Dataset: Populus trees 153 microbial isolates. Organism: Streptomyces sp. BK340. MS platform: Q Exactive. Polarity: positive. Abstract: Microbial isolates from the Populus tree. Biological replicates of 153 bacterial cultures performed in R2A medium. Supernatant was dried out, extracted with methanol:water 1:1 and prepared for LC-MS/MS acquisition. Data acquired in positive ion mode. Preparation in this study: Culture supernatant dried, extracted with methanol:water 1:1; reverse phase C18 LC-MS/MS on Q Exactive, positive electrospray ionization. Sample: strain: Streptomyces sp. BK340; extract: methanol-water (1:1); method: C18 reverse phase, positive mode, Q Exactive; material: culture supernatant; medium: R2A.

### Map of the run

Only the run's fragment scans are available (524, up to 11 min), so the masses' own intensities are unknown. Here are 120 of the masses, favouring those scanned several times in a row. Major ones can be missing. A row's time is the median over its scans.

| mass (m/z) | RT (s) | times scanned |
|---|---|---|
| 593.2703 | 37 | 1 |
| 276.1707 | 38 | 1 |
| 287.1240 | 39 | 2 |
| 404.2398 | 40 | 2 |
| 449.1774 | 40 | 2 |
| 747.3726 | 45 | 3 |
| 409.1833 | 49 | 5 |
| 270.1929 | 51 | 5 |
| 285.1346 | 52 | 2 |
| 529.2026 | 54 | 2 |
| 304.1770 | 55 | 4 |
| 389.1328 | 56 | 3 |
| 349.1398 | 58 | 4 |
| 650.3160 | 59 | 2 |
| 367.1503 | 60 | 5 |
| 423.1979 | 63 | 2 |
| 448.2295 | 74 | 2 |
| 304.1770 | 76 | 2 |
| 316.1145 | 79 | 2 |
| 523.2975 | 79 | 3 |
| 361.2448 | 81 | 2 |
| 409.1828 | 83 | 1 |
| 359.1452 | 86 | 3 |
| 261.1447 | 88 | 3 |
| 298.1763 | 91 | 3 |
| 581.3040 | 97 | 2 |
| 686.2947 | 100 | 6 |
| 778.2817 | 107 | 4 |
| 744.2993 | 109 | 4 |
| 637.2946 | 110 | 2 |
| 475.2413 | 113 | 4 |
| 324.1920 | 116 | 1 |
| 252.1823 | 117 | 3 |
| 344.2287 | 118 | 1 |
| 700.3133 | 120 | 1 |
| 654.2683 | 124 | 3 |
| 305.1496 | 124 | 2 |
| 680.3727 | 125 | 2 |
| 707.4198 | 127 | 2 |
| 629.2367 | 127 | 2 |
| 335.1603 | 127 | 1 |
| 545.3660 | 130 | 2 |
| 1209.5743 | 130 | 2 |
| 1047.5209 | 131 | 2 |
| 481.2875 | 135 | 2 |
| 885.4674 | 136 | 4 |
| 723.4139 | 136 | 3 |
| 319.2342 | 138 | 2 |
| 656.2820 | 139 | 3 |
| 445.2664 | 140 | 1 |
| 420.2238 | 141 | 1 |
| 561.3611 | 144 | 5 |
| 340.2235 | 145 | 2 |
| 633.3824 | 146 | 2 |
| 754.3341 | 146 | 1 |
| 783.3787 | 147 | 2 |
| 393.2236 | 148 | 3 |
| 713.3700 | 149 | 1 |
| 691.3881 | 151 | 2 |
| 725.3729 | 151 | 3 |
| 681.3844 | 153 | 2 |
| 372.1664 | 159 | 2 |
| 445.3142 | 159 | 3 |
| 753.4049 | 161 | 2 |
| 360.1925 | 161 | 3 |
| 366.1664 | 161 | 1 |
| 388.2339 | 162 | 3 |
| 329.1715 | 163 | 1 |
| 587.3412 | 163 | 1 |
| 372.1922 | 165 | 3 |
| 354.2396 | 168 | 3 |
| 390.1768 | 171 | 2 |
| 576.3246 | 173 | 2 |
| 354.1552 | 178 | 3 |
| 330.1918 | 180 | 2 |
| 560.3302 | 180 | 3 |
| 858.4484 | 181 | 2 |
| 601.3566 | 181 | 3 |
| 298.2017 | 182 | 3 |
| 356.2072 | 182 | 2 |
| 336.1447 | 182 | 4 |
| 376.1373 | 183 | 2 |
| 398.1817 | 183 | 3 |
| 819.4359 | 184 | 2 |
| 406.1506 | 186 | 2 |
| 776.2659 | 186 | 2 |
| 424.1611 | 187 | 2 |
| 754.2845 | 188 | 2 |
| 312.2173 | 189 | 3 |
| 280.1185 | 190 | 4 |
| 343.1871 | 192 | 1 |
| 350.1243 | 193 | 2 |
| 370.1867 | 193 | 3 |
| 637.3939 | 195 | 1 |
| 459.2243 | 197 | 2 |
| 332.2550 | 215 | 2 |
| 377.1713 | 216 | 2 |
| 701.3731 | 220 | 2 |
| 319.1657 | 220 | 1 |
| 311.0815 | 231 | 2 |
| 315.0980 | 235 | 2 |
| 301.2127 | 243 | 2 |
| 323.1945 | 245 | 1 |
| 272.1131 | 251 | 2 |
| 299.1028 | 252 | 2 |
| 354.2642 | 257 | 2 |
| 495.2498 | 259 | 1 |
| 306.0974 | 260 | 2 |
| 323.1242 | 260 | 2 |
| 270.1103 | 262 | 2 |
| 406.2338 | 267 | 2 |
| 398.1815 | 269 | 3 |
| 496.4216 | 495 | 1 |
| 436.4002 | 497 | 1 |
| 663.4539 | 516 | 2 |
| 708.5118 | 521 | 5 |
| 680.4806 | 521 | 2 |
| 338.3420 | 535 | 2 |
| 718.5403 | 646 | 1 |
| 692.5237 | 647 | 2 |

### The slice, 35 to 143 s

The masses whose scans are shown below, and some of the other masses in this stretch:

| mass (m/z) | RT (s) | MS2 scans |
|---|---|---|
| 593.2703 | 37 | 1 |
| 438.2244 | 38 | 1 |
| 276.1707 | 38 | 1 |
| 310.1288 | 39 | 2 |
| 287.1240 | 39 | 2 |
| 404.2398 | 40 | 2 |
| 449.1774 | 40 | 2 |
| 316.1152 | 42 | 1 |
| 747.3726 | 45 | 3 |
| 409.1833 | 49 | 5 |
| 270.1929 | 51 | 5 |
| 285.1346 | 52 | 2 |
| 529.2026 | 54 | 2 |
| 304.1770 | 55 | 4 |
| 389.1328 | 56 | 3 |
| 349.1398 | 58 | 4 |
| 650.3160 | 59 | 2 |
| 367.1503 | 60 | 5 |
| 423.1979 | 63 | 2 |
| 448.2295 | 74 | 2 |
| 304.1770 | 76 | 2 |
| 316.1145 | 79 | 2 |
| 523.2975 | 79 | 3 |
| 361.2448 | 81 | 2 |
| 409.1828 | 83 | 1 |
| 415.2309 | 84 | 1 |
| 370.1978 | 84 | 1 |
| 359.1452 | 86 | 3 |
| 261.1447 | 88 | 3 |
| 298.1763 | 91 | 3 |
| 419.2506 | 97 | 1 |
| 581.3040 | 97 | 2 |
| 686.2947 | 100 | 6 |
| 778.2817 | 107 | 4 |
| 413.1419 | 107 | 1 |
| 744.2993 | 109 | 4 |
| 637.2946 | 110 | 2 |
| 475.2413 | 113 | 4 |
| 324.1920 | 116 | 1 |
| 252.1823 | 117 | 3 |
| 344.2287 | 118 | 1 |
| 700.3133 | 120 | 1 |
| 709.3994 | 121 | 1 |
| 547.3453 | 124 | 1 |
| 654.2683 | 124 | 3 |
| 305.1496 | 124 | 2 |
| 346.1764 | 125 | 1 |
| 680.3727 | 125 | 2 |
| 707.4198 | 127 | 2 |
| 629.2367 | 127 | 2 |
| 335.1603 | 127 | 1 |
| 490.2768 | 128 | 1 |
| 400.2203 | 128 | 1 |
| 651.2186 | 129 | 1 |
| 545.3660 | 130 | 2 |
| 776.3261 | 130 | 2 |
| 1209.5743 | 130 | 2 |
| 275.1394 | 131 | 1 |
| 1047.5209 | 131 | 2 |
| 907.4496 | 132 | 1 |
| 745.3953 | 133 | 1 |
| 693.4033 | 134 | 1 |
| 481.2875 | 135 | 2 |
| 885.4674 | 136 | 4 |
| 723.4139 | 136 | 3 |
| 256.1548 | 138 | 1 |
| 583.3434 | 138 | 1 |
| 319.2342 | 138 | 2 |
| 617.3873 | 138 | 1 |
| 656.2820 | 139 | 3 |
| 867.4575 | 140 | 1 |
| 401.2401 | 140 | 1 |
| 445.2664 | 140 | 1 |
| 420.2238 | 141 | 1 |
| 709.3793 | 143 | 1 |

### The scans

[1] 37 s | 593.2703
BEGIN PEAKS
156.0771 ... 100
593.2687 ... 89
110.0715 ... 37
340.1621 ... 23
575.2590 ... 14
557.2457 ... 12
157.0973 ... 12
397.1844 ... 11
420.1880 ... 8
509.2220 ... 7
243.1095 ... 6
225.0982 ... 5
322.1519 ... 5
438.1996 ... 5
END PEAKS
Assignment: Ion C25H37N8O9+, likely [M+H]+ of C25H36N8O9; structure open.
Assigned peaks:
  m/z 110.0715 C5H8N3+
  m/z 156.0771 C6H10N3O2+
  m/z 157.0973 C7H13N2O2+
  m/z 225.0982 C9H13N4O3+
  m/z 322.1519 C14H20N5O4+
  m/z 340.1621 C14H22N5O5+
  m/z 397.1844 C16H25N6O6+ (C9H12N2O3 lost)
  m/z 420.1880 C19H26N5O6+ (C6H11N3O3 lost)
  m/z 438.1996 C19H28N5O7+ (C6H9N3O2 lost)
  m/z 557.2457 C25H33N8O7+ (2 H2O lost)
  m/z 575.2590 C25H35N8O8+ (H2O lost)
  m/z 593.2687 C25H37N8O9+ (precursor)

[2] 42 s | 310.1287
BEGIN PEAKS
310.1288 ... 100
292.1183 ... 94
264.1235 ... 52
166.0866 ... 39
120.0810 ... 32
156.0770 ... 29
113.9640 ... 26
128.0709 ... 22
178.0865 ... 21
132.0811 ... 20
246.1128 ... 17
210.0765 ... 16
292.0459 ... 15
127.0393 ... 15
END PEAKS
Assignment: The ion is C15H20NO6+. Likely class: Carboxylic acids and derivatives.
Assigned peaks:
  m/z 120.0810 C8H10N+ (C7H10O6 lost)
  m/z 127.0393 C6H7O3+ (C9H13NO3 lost)
  m/z 128.0709 C6H10NO2+ (C9H10O4 lost)
  m/z 132.0811 C9H10N+ (C6H10O6 lost)
  m/z 166.0866 C9H12NO2+ (C6H8O4 lost)
  m/z 178.0865 C10H12NO2+ (C5H8O4 lost)
  m/z 210.0765 C10H12NO4+ (C5H8O2 lost)
  m/z 246.1128 C14H16NO3+ (CH2O2 + H2O lost)
  m/z 264.1235 C14H18NO4+ (CH2O2 lost)
  m/z 292.1183 C15H18NO5+ (H2O lost)
  m/z 310.1288 C15H20NO6+ (precursor)

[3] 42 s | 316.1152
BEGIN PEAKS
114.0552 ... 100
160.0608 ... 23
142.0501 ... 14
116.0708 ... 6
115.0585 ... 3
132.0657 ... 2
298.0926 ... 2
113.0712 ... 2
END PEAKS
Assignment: Tentative composition C15H19NNaO5+. This ion alone may not settle the call.
Assigned peaks:
  m/z 114.0552 C5H8NO2+
  m/z 116.0708 C5H10NO2+
  m/z 142.0501 C6H8NO3+ (C9H11NaO2 lost)
  m/z 160.0608 C6H10NO4+ (C9H9NaO lost)

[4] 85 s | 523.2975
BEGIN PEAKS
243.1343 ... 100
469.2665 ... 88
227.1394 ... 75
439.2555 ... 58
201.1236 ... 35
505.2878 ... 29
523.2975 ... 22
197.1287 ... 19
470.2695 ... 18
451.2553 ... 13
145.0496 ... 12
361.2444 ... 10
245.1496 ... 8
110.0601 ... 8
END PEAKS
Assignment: Ion C22H43N4O10+, likely [M+H]+ of C22H42N4O10; structure open.
Ranked candidates for C22H42N4O10 [M+H]+:
  12% CC(=O)N(O)CCCCCNC(=O)CCC(=O)N(O)CCCCCNCC1(O)OC(CO)C(O)C1O (in silico)
  88% none of these
Assigned peaks:
  m/z 110.0601 C6H8NO+
  m/z 145.0496 C6H9O4+
  m/z 197.1287 C10H17N2O2+
  m/z 227.1394 C11H19N2O3+
  m/z 243.1343 C11H19N2O4+
  m/z 245.1496 C11H21N2O4+
  m/z 361.2444 C16H33N4O5+ (C6H10O5 lost)
  m/z 469.2665 C22H37N4O7+ (3 H2O lost)
  m/z 505.2878 C22H41N4O9+ (H2O lost)
  m/z 523.2975 C22H43N4O10+ (precursor)

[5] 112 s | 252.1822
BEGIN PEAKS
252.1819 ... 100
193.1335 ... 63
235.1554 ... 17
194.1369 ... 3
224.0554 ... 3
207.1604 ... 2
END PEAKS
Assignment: Ion C12H22N5O+, likely [M+H]+ of C12H21N5O; structure open.
Ranked candidates for C12H21N5O [M+H]+:
  21% Arglecin, CC(C)Cc1ncc(CCCNC(=N)N)[nH]c1=O
  8% CC(C)C1C(=O)C(CCCNC(=N)N)=NC=C1N
  3% C=C1NC(CCCN=C(N)N)C(=O)N2CCCC12 (in silico)
  68% none of these
Assigned peaks:
  m/z 193.1335 C11H17N2O+ (CH5N3 lost)
  m/z 235.1554 C12H19N4O+ (NH3 lost)
  m/z 252.1819 C12H22N5O+ (precursor)

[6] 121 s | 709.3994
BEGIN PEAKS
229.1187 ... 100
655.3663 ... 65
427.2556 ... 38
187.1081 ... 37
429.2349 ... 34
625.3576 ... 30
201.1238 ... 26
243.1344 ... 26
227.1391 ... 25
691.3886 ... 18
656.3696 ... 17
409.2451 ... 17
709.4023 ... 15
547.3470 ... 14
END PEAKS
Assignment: Losses from the precursor: H2O to 691.3886, 3 H2O to 655.3663, C6H10O5 to 547.3470.

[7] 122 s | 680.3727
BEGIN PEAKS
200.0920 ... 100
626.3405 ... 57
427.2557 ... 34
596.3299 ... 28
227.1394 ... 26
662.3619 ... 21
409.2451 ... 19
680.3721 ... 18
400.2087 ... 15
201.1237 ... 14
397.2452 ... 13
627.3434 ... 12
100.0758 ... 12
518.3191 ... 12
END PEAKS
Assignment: Ion C36H48F2N7O4+; neutral C36H47F2N7O4, RDBE 16; structure open.
Assigned peaks:
  m/z 100.0758 C5H10NO+
  m/z 200.0920 C9H14NO4+
  m/z 397.2452 C25H31F2N2+
  m/z 409.2451 C26H31F2N2+
  m/z 626.3405 C36H42F2N7O+ (3 H2O lost)
  m/z 662.3619 C36H46F2N7O3+ (H2O lost)
  m/z 680.3721 C36H48F2N7O4+ (precursor)

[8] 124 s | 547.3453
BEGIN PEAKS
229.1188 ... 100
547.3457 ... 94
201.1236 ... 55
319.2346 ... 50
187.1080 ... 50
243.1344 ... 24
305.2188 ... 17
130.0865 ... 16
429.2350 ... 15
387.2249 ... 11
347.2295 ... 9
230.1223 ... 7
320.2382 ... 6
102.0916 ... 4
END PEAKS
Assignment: Ion C24H47N6O8+, likely [M+H]+ of C24H46N6O8; structure open. Likely class: Fatty Acyls.
Ranked candidates for C24H46N6O8 [M+H]+:
  9% CC(=O)N(O)CCCCN=C(O)CCC(=O)N(O)CCCCCN=C(O)CCC(=O)N(O)CCCCCN
  6% NCCCCCN(O)C(=O)CCC(=O)NCCCCCN(O)C(=O)CCC(=O)NCCCCCN(O)C=O
  3% CC(=O)N(O)CCCCCNC(=O)CCC(=O)N(O)CCCCCNC(=O)CCC(=O)N(O)CCCCN
  82% none of these
Assigned peaks:
  m/z 102.0916 C5H12NO+
  m/z 130.0865 C6H12NO2+
  m/z 187.1080 C8H15N2O3+
  m/z 229.1188 C10H17N2O4+
  m/z 243.1344 C11H19N2O4+
  m/z 305.2188 C13H29N4O4+
  m/z 319.2346 C14H31N4O4+
  m/z 347.2295 C15H31N4O5+
  m/z 387.2249 C17H31N4O6+ (C7H16N2O2 lost)
  m/z 429.2350 C19H33N4O7+ (C5H14N2O lost)
  m/z 547.3457 C24H47N6O8+ (precursor)

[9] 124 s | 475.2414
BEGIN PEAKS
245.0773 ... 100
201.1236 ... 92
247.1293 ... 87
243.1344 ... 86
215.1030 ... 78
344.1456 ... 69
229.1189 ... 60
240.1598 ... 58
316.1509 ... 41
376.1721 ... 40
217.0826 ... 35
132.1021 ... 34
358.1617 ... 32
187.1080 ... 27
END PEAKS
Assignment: Ion C20H35N4O9+, likely [M+H]+ of C20H34N4O9; structure open.
Assigned peaks:
  m/z 132.1021 C6H14NO2+
  m/z 187.1080 C8H15N2O3+
  m/z 215.1030 C9H15N2O4+
  m/z 217.0826 C8H13N2O5+
  m/z 229.1189 C10H17N2O4+
  m/z 240.1598 C13H22NO3+
  m/z 243.1344 C11H19N2O4+
  m/z 245.0773 C9H13N2O6+
  m/z 247.1293 C10H19N2O5+
  m/z 316.1509 C13H22N3O6+ (C7H13NO3 lost)
  m/z 344.1456 C14H22N3O7+ (C6H13NO2 lost)
  m/z 358.1617 C15H24N3O7+ (C5H11NO2 lost)
  m/z 376.1721 C15H26N3O8+ (C5H9NO lost)

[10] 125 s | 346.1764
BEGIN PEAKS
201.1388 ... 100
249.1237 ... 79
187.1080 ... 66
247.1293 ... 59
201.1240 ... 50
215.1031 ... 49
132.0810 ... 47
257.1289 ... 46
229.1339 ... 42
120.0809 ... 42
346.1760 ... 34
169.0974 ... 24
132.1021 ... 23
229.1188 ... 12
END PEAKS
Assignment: Tentative composition C18H24N3O4+. This ion alone may not settle the call.
Assigned peaks:
  m/z 120.0809 C8H10N+
  m/z 132.0810 C9H10N+
  m/z 132.1021 C6H14NO2+
  m/z 169.0974 C8H13N2O2+ (C10H11NO2 lost)
  m/z 187.1080 C8H15N2O3+ (C10H9NO lost)
  m/z 201.1388 C13H17N2+ (C5H7NO4 lost)
  m/z 215.1031 C9H15N2O4+ (C9H9N lost)
  m/z 229.1188 C10H17N2O4+ (C8H7N lost)
  m/z 229.1339 C14H17N2O+ (C4H7NO3 lost)
  m/z 249.1237 C13H17N2O3+ (C5H7NO lost)
  m/z 257.1289 C15H17N2O2+ (C3H7NO2 lost)
  m/z 346.1760 C18H24N3O4+ (precursor)

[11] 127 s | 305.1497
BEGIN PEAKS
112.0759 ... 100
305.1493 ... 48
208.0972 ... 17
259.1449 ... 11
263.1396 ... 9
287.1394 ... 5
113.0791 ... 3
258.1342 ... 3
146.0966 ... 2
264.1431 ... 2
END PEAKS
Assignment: Ion C16H21N2O4+, likely [M+H]+ of C16H20N2O4; structure open. Likely class: Carboxylic acids and derivatives.
Ranked candidates for C16H20N2O4 [M+H]+:
  23% CC(=O)N1CCCC1C(=O)NC(Cc1ccccc1)C(=O)O
  4% CC(=O)NC(Cc1ccccc1)C(=O)N1CCCC1C(=O)O
  73% none of these
Assigned peaks:
  m/z 112.0759 C6H10NO+ (C10H11NO3 lost)
  m/z 208.0972 C11H14NO3+ (C5H7NO lost)
  m/z 259.1449 C15H19N2O2+ (CH2O2 lost)
  m/z 263.1396 C14H19N2O3+ (C2H2O lost)
  m/z 287.1394 C16H19N2O3+ (H2O lost)
  m/z 305.1493 C16H21N2O4+ (precursor)

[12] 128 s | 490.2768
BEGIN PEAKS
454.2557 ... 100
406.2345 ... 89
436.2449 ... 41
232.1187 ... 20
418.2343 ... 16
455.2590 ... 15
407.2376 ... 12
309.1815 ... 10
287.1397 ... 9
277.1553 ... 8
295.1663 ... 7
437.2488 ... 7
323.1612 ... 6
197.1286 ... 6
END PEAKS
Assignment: Tentative composition C22H40N3O9+. This scan alone may not settle the call.
Assigned peaks:
  m/z 197.1286 C10H17N2O2+
  m/z 232.1187 C10H18NO5+
  m/z 295.1663 C15H23N2O4+ (C7H17NO5 lost)
  m/z 309.1815 C16H25N2O4+ (C6H15NO5 lost)
  m/z 406.2345 C21H32N3O5+
  m/z 418.2343 C22H32N3O5+
  m/z 436.2449 C22H34N3O6+ (3 H2O lost)
  m/z 454.2557 C22H36N3O7+ (2 H2O lost)

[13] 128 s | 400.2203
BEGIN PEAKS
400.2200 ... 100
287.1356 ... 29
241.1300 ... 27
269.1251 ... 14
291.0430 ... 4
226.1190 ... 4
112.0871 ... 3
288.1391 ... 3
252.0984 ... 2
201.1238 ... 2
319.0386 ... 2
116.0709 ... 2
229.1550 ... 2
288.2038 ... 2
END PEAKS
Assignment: Low-mass fragments fit 116.0709 C5H10NO2+, 112.0871 C5H10N3+. Tentative formulas, best first: C17H30N5O6+, score 0.15.

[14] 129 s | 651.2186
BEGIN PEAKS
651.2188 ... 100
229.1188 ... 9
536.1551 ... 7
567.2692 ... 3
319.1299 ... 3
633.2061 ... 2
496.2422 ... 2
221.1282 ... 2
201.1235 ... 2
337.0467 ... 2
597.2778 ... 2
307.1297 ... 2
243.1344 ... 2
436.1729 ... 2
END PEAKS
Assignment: No annotation.

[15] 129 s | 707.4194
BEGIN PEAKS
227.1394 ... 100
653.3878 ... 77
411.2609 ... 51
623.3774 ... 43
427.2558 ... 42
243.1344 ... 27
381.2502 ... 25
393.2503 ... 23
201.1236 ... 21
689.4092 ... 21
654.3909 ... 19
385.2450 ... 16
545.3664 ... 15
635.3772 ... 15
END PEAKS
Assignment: Losses from the precursor: H2O to 689.4092, 3 H2O to 653.3878, C6H10O5 to 545.3664.

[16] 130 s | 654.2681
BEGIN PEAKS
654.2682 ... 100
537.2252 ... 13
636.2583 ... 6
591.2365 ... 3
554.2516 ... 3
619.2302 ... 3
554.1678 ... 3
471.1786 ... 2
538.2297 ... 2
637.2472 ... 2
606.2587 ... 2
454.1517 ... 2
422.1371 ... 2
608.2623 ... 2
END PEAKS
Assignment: Losses from the precursor: H2O to 636.2583, H2O + NH3 to 619.2302, CH2O2 to 608.2623.

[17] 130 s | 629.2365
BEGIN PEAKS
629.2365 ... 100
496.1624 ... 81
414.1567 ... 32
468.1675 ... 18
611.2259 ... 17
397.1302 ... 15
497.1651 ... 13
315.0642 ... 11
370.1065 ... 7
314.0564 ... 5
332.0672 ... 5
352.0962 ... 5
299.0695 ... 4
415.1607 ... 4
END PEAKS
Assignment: Losses from the precursor: H2O to 611.2259.

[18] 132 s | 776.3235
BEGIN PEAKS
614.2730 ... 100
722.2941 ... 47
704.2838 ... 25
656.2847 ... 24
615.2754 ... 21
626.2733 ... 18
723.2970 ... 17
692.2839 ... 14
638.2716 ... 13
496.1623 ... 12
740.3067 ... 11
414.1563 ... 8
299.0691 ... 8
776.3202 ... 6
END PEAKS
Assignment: Losses from the precursor: 3 H2O to 722.2941, C6H10O5 to 614.2730.

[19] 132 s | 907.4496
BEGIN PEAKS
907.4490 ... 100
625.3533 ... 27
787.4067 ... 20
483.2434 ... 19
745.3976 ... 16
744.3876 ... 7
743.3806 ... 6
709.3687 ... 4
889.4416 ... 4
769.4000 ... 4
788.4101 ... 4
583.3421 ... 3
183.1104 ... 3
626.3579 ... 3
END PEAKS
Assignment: Ion C37H68N6NaO18+, likely [M+Na]+ of C37H68N6O18; structure open. This ion alone may not settle the call.
Assigned peaks:
  m/z 183.1104 C7H16N2NaO2+
  m/z 709.3687 C34H53N4O12+
  m/z 889.4416 C37H66N6NaO17+ (H2O lost)
  m/z 907.4490 C37H68N6NaO18+ (precursor)

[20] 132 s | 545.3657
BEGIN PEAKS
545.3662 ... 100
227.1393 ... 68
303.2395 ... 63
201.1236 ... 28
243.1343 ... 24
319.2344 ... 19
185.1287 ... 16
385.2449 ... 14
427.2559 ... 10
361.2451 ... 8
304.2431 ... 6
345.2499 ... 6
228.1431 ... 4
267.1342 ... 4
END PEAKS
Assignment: The ion is C25H49N6O7+.
Assigned peaks:
  m/z 185.1287 C9H17N2O2+
  m/z 227.1393 C11H19N2O3+
  m/z 243.1343 C11H19N2O4+
  m/z 267.1342 C13H19N2O4+
  m/z 303.2395 C14H31N4O3+
  m/z 319.2344 C14H31N4O4+
  m/z 345.2499 C16H33N4O4+
  m/z 361.2451 C16H33N4O5+ (C9H16N2O2 lost)
  m/z 385.2449 C18H33N4O5+ (C7H16N2O2 lost)
  m/z 427.2559 C20H35N4O6+ (C5H14N2O lost)
  m/z 545.3662 C25H49N6O7+ (precursor)

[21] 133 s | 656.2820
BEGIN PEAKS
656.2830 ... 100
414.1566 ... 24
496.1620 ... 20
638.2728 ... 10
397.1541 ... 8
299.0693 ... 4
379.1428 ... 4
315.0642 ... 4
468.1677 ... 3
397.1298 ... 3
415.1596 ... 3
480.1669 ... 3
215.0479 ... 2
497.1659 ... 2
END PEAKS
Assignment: Precursor ion composition C33H41F2N5O5P+; no structure assigned.
Assigned peaks:
  m/z 638.2728 C33H39F2N5O4P+ (H2O lost)
  m/z 656.2830 C33H41F2N5O5P+ (precursor)

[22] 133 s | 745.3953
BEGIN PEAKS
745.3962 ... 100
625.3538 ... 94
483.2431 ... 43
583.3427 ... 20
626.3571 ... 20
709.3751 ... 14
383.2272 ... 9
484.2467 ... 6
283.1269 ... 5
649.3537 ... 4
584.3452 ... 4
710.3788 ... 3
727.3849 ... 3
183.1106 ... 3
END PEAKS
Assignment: Tentatively CC(=O)N(O)CCCCCNC(=O)CCC(=O)N(O)CCCCCNC(=O)CCC(=O)N(O)CCCCCNCC1(O)OC(CO)C(O)C1O or a related isomer (C31H58N6O13, [M+Na]+). Likely class: Organooxygen compounds. This ion alone may not settle the call.
Assigned peaks:
  m/z 583.3427 C25H48N6NaO8+ (C6H10O5 lost)
  m/z 745.3962 C31H58N6NaO13+ (precursor)

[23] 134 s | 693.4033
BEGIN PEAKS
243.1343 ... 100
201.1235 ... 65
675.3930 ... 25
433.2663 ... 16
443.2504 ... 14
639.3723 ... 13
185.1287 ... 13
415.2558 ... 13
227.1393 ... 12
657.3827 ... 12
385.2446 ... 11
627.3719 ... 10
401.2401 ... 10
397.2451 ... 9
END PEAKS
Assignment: Ion C30H57N6O12+, likely [M+H]+ of C30H56N6O12; structure open.
Assigned peaks:
  m/z 185.1287 C9H17N2O2+
  m/z 227.1393 C11H19N2O3+
  m/z 243.1343 C11H19N2O4+
  m/z 433.2663 C19H37N4O7+
  m/z 627.3719 C29H51N6O9+
  m/z 639.3723 C30H51N6O9+ (3 H2O lost)
  m/z 657.3827 C30H53N6O10+ (2 H2O lost)
  m/z 675.3930 C30H55N6O11+ (H2O lost)

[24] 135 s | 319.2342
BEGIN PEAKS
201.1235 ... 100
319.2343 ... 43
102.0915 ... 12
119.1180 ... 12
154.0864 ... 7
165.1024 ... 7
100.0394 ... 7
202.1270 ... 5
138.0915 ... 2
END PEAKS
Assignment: Ion C14H31N4O4+, likely [M+H]+ of C14H30N4O4; structure open.
Ranked candidates for C14H30N4O4 [M+H]+:
  15% NCCCCCN(O)C(=O)CCC(=O)NCCCCCNO (in silico)
  6% NCCCCCN(O)C(=O)CCC(=O)N(O)CCCCCN (in silico)
  79% none of these
Assigned peaks:
  m/z 100.0394 C4H6NO2+
  m/z 102.0915 C5H12NO+
  m/z 119.1180 C5H15N2O+
  m/z 154.0864 C8H12NO2+
  m/z 165.1024 C9H13N2O+
  m/z 319.2343 C14H31N4O4+ (precursor)

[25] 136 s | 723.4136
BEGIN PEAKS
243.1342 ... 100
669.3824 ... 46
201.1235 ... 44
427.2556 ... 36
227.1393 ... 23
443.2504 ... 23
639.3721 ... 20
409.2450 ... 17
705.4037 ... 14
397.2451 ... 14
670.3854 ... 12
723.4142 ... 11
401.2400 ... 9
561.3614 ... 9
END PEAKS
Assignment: Comes out with scan 22, and together they fit one molecule, C31H58N6O13, as [M+Na]+ there and [M+H]+ here. Tentatively CC(=O)N(O)CCCCCNC(=O)CCC(=O)N(O)CCCCCNC(=O)CCC(=O)N(O)CCCCCNCC1(O)OC(CO)C(O)C1O or a related isomer (C31H58N6O13, [M+H]+). Likely class: Organooxygen compounds.
Ranked candidates for C31H58N6O13 [M+H]+:
  39% CC(=O)N(O)CCCCCNC(=O)CCC(=O)N(O)CCCCCNC(=O)CCC(=O)N(O)CCCCCNCC1(O)OC(CO)C(O)C1O
  61% none of these
Assigned peaks:
  m/z 227.1393 C11H19N2O3+
  m/z 243.1342 C11H19N2O4+
  m/z 561.3614 C25H49N6O8+ (C6H10O5 lost)
  m/z 669.3824 C31H53N6O10+ (3 H2O lost)
  m/z 705.4037 C31H57N6O12+ (H2O lost)
  m/z 723.4142 C31H59N6O13+ (precursor)

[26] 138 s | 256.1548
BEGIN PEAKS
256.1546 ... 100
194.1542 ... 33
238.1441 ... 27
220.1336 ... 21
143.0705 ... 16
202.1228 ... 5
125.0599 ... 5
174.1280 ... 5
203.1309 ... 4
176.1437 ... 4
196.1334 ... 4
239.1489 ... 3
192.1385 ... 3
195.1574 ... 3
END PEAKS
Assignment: Ion C13H22NO4+, likely [M+H]+ of C13H21NO4; structure open.
Assigned peaks:
  m/z 125.0599 C7H9O2+ (C6H13NO2 lost)
  m/z 143.0705 C7H11O3+ (C6H11NO lost)
  m/z 174.1280 C12H16N+
  m/z 176.1437 C12H18N+ (CH4O4 lost)
  m/z 192.1385 C12H18NO+ (CH2O2 + H2O lost)
  m/z 194.1542 C12H20NO+ (CH2O3 lost)
  m/z 196.1334 C11H18NO2+ (C2H4O2 lost)
  m/z 202.1228 C13H16NO+ (3 H2O lost)
  m/z 203.1309 C13H17NO+•
  m/z 220.1336 C13H18NO2+ (2 H2O lost)
  m/z 238.1441 C13H20NO3+ (H2O lost)
  m/z 256.1546 C13H22NO4+ (precursor)

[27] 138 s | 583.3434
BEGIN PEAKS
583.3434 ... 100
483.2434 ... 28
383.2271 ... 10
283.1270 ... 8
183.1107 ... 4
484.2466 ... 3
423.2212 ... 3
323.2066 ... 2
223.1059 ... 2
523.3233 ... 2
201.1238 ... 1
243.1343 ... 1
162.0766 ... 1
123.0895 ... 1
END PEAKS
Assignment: deferoxamine, CC(=O)N(O)CCCCCNC(=O)CCC(=O)N(O)CCCCCNC(=O)CCC(=O)N(O)CCCCCN or a close isomer (C25H48N6O8, [M+Na]+). Likely class: Fatty Acyls.
Ranked candidates for C25H48N6O8 [M+Na]+:
  35% deferoxamine, CC(=O)N(O)CCCCCNC(=O)CCC(=O)N(O)CCCCCNC(=O)CCC(=O)N(O)CCCCCN
  10% CCCC(CNC(=O)CCC(=O)N(O)CCCCCN)N(O)C(=O)CCC(=O)NCCCCCN(O)C(C)=O
  9% CCC(=O)N(C(=O)N(O)CCCCCN)C(CC)CCN(O)C(=O)CCC(=O)NCCCCCN(O)C(C)=O
  8% CC(=O)ONCCCCCNC(=O)CCC(=O)N(O)CCCCCNC(=O)CCC(=O)N(O)CCCCCN
  38% none of these
Assigned peaks:
  m/z 183.1107 C7H16N2NaO2+
  m/z 223.1059 C9H16N2NaO3+
  m/z 243.1343 C11H19N2O4+
  m/z 383.2271 C16H32N4NaO5+
  m/z 483.2434 C20H36N4NaO8+ (C5H12N2 lost)
  m/z 583.3434 C25H48N6NaO8+ (precursor)

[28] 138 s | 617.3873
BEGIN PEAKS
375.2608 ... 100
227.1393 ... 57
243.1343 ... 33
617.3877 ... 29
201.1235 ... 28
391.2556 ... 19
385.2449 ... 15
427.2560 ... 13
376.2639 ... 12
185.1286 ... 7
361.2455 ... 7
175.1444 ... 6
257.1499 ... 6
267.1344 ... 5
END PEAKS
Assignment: Ion C28H53N6O9+, likely [M+H]+ of C28H52N6O9; structure open.
Ranked candidates for C28H52N6O9 [M+H]+:
  19% CCC(=O)NCCCCCN(O)C(=O)CCC(=O)NCCCCCN(O)C(=O)CCC(=O)NCCCCCN(O)C(C)=O
  5% CC(=O)NCCCCCNC(=O)CCC(=O)N(O)CCCCCNC(=O)CCC(=O)N(O)CCCCCNC(=O)C(C)O (in silico)
  76% none of these
Assigned peaks:
  m/z 175.1444 C8H19N2O2+
  m/z 185.1286 C9H17N2O2+
  m/z 227.1393 C11H19N2O3+
  m/z 243.1343 C11H19N2O4+
  m/z 257.1499 C12H21N2O4+
  m/z 361.2455 C16H33N4O5+
  m/z 375.2608 C17H35N4O5+
  m/z 391.2556 C17H35N4O6+
  m/z 427.2560 C20H35N4O6+ (C8H18N2O3 lost)
  m/z 617.3877 C28H53N6O9+ (precursor)

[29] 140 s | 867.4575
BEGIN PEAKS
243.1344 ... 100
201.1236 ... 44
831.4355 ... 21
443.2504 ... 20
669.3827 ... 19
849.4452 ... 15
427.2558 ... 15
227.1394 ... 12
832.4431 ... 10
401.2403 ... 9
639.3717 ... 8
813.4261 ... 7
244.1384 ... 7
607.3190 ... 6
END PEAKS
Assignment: Tentative composition C37H67N6O17+. This ion alone may not settle the call.
Assigned peaks:
  m/z 227.1394 C11H19N2O3+
  m/z 243.1344 C11H19N2O4+
  m/z 401.2403 C18H33N4O6+
  m/z 813.4261 C37H61N6O14+ (3 H2O lost)
  m/z 831.4355 C37H63N6O15+ (2 H2O lost)
  m/z 832.4431 C37H64N6O15+•
  m/z 849.4452 C37H65N6O16+ (H2O lost)

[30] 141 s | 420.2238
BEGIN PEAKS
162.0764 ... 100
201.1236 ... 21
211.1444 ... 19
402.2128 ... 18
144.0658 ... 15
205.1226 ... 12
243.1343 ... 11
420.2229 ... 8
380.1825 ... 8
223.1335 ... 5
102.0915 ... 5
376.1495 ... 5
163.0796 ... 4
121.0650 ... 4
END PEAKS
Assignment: Losses from the precursor: H2O to 402.2128. Low-mass fragments fit 162.0764 C6H12NO4+, 144.0658 C6H10NO3+, 102.0915 C5H12NO+.

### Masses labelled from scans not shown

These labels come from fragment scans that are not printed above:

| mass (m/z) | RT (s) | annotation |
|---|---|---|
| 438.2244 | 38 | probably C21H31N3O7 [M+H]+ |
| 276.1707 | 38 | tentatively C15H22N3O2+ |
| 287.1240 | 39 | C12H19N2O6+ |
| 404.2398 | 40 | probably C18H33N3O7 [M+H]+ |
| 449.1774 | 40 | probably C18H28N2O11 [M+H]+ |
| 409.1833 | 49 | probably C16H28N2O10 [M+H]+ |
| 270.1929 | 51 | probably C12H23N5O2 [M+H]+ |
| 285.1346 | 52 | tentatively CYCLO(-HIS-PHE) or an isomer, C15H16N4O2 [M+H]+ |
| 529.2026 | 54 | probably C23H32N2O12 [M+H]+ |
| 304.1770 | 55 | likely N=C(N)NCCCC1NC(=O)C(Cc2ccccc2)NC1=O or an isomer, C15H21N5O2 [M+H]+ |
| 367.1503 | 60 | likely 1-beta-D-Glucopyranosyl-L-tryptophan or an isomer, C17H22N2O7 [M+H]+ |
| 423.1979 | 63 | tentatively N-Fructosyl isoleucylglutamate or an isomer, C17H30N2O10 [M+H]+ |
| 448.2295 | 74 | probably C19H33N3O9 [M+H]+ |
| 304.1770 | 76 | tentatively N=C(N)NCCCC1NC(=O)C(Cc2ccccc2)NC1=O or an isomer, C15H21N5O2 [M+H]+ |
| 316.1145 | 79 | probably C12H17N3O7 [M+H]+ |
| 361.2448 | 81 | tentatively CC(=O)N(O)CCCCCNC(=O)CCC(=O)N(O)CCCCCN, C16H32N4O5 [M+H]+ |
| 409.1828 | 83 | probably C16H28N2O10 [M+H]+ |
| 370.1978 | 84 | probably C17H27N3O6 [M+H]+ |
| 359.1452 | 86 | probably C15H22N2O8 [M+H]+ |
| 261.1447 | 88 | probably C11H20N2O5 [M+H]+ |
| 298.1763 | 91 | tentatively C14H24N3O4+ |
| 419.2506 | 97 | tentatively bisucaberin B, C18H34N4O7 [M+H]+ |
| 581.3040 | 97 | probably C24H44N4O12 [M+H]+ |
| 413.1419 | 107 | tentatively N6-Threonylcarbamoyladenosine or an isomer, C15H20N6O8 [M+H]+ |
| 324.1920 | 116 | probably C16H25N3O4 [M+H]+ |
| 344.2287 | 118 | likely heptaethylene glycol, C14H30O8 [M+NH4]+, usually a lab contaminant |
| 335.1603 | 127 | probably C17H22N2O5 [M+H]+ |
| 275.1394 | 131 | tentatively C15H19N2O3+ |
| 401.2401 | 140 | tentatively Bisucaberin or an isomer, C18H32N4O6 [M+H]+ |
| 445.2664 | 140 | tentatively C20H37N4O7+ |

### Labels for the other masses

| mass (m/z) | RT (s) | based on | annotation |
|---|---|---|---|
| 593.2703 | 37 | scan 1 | probably C25H36N8O9 [M+H]+ |
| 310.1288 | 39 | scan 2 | C15H20NO6+ |
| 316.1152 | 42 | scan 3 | tentatively C15H19NNaO5+ |
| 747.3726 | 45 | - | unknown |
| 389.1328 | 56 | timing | probably [M+Na]+ of the molecule that gives 367.1503 (likely 1-beta-D-Glucopyranosyl-L-tryptophan or an isomer) |
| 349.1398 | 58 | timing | probably [M+H-H2O]+ of the molecule that gives 367.1503 (likely 1-beta-D-Glucopyranosyl-L-tryptophan or an isomer) |
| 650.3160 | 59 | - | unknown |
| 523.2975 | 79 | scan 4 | probably C22H42N4O10 [M+H]+ |
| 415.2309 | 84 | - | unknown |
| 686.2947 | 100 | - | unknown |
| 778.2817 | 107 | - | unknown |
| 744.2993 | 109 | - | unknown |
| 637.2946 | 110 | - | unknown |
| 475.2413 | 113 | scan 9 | probably C20H34N4O9 [M+H]+ |
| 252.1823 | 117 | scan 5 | probably C12H21N5O [M+H]+ |
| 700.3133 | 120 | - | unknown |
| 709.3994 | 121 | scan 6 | unknown |
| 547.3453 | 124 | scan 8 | probably C24H46N6O8 [M+H]+ |
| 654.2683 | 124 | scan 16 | unknown |
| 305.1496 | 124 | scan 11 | probably C16H20N2O4 [M+H]+ |
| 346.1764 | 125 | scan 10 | tentatively C18H24N3O4+ |
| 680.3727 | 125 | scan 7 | C36H48F2N7O4+ |
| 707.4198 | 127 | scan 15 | unknown |
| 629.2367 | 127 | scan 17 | unknown |
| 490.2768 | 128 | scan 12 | tentatively C22H40N3O9+ |
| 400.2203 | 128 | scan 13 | unknown |
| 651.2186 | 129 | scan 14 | unknown |
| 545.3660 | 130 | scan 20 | C25H49N6O7+ |
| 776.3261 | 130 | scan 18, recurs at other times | unknown (perhaps background, or a peak's tail) |
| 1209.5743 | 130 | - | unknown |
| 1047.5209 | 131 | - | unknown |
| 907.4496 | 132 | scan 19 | probably C37H68N6O18 [M+Na]+ |
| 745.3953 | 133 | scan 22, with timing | probably [M+Na]+ of the molecule that gives 723.4139 (C31H58N6O13) |
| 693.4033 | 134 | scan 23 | probably C30H56N6O12 [M+H]+ |
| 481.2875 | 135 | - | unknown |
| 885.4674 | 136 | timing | probably [M+H]+ of the molecule that gives 907.4496 (C37H68N6O18) |
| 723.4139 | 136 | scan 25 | tentatively CC(=O)N(O)CCCCCNC(=O)CCC(=O)N(O)CCCCCNC(=O)CCC(=O)N(O)CCCCCNCC1(O)OC(CO)C(O)C1O or an isomer, C31H58N6O13 [M+H]+ |
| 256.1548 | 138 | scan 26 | probably C13H21NO4 [M+H]+ |
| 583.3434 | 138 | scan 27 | deferoxamine or an isomer, C25H48N6O8 [M+Na]+ |
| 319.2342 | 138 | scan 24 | probably C14H30N4O4 [M+H]+ |
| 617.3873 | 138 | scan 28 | probably C28H52N6O9 [M+H]+ |
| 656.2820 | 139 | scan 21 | C33H41F2N5O5P+ |
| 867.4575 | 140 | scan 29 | tentatively C37H67N6O17+ |
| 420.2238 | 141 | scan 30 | unknown |
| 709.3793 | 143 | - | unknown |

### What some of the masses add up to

- At 60 s, 3 masses probably come from one molecule, likely 1-beta-D-Glucopyranosyl-L-tryptophan or an isomer (C17H22N2O7): 367.1503 [M+H]+, 389.1328 [M+Na]+ and 349.1398 [M+H-H2O]+.
- At 132 s, 2 masses probably come from one molecule, C37H68N6O18: 907.4496 [M+Na]+ and 885.4674 [M+H]+.
- At 136 s, 2 masses probably come from one molecule, tentatively CC(=O)N(O)CCCCCNC(=O)CCC(=O)N(O)CCCCCNC(=O)CCC(=O)N(O)CCCCCNCC1(O)OC(CO)C(O)C1O or an isomer (C31H58N6O13): 723.4139 [M+H]+ and 745.3953 [M+Na]+.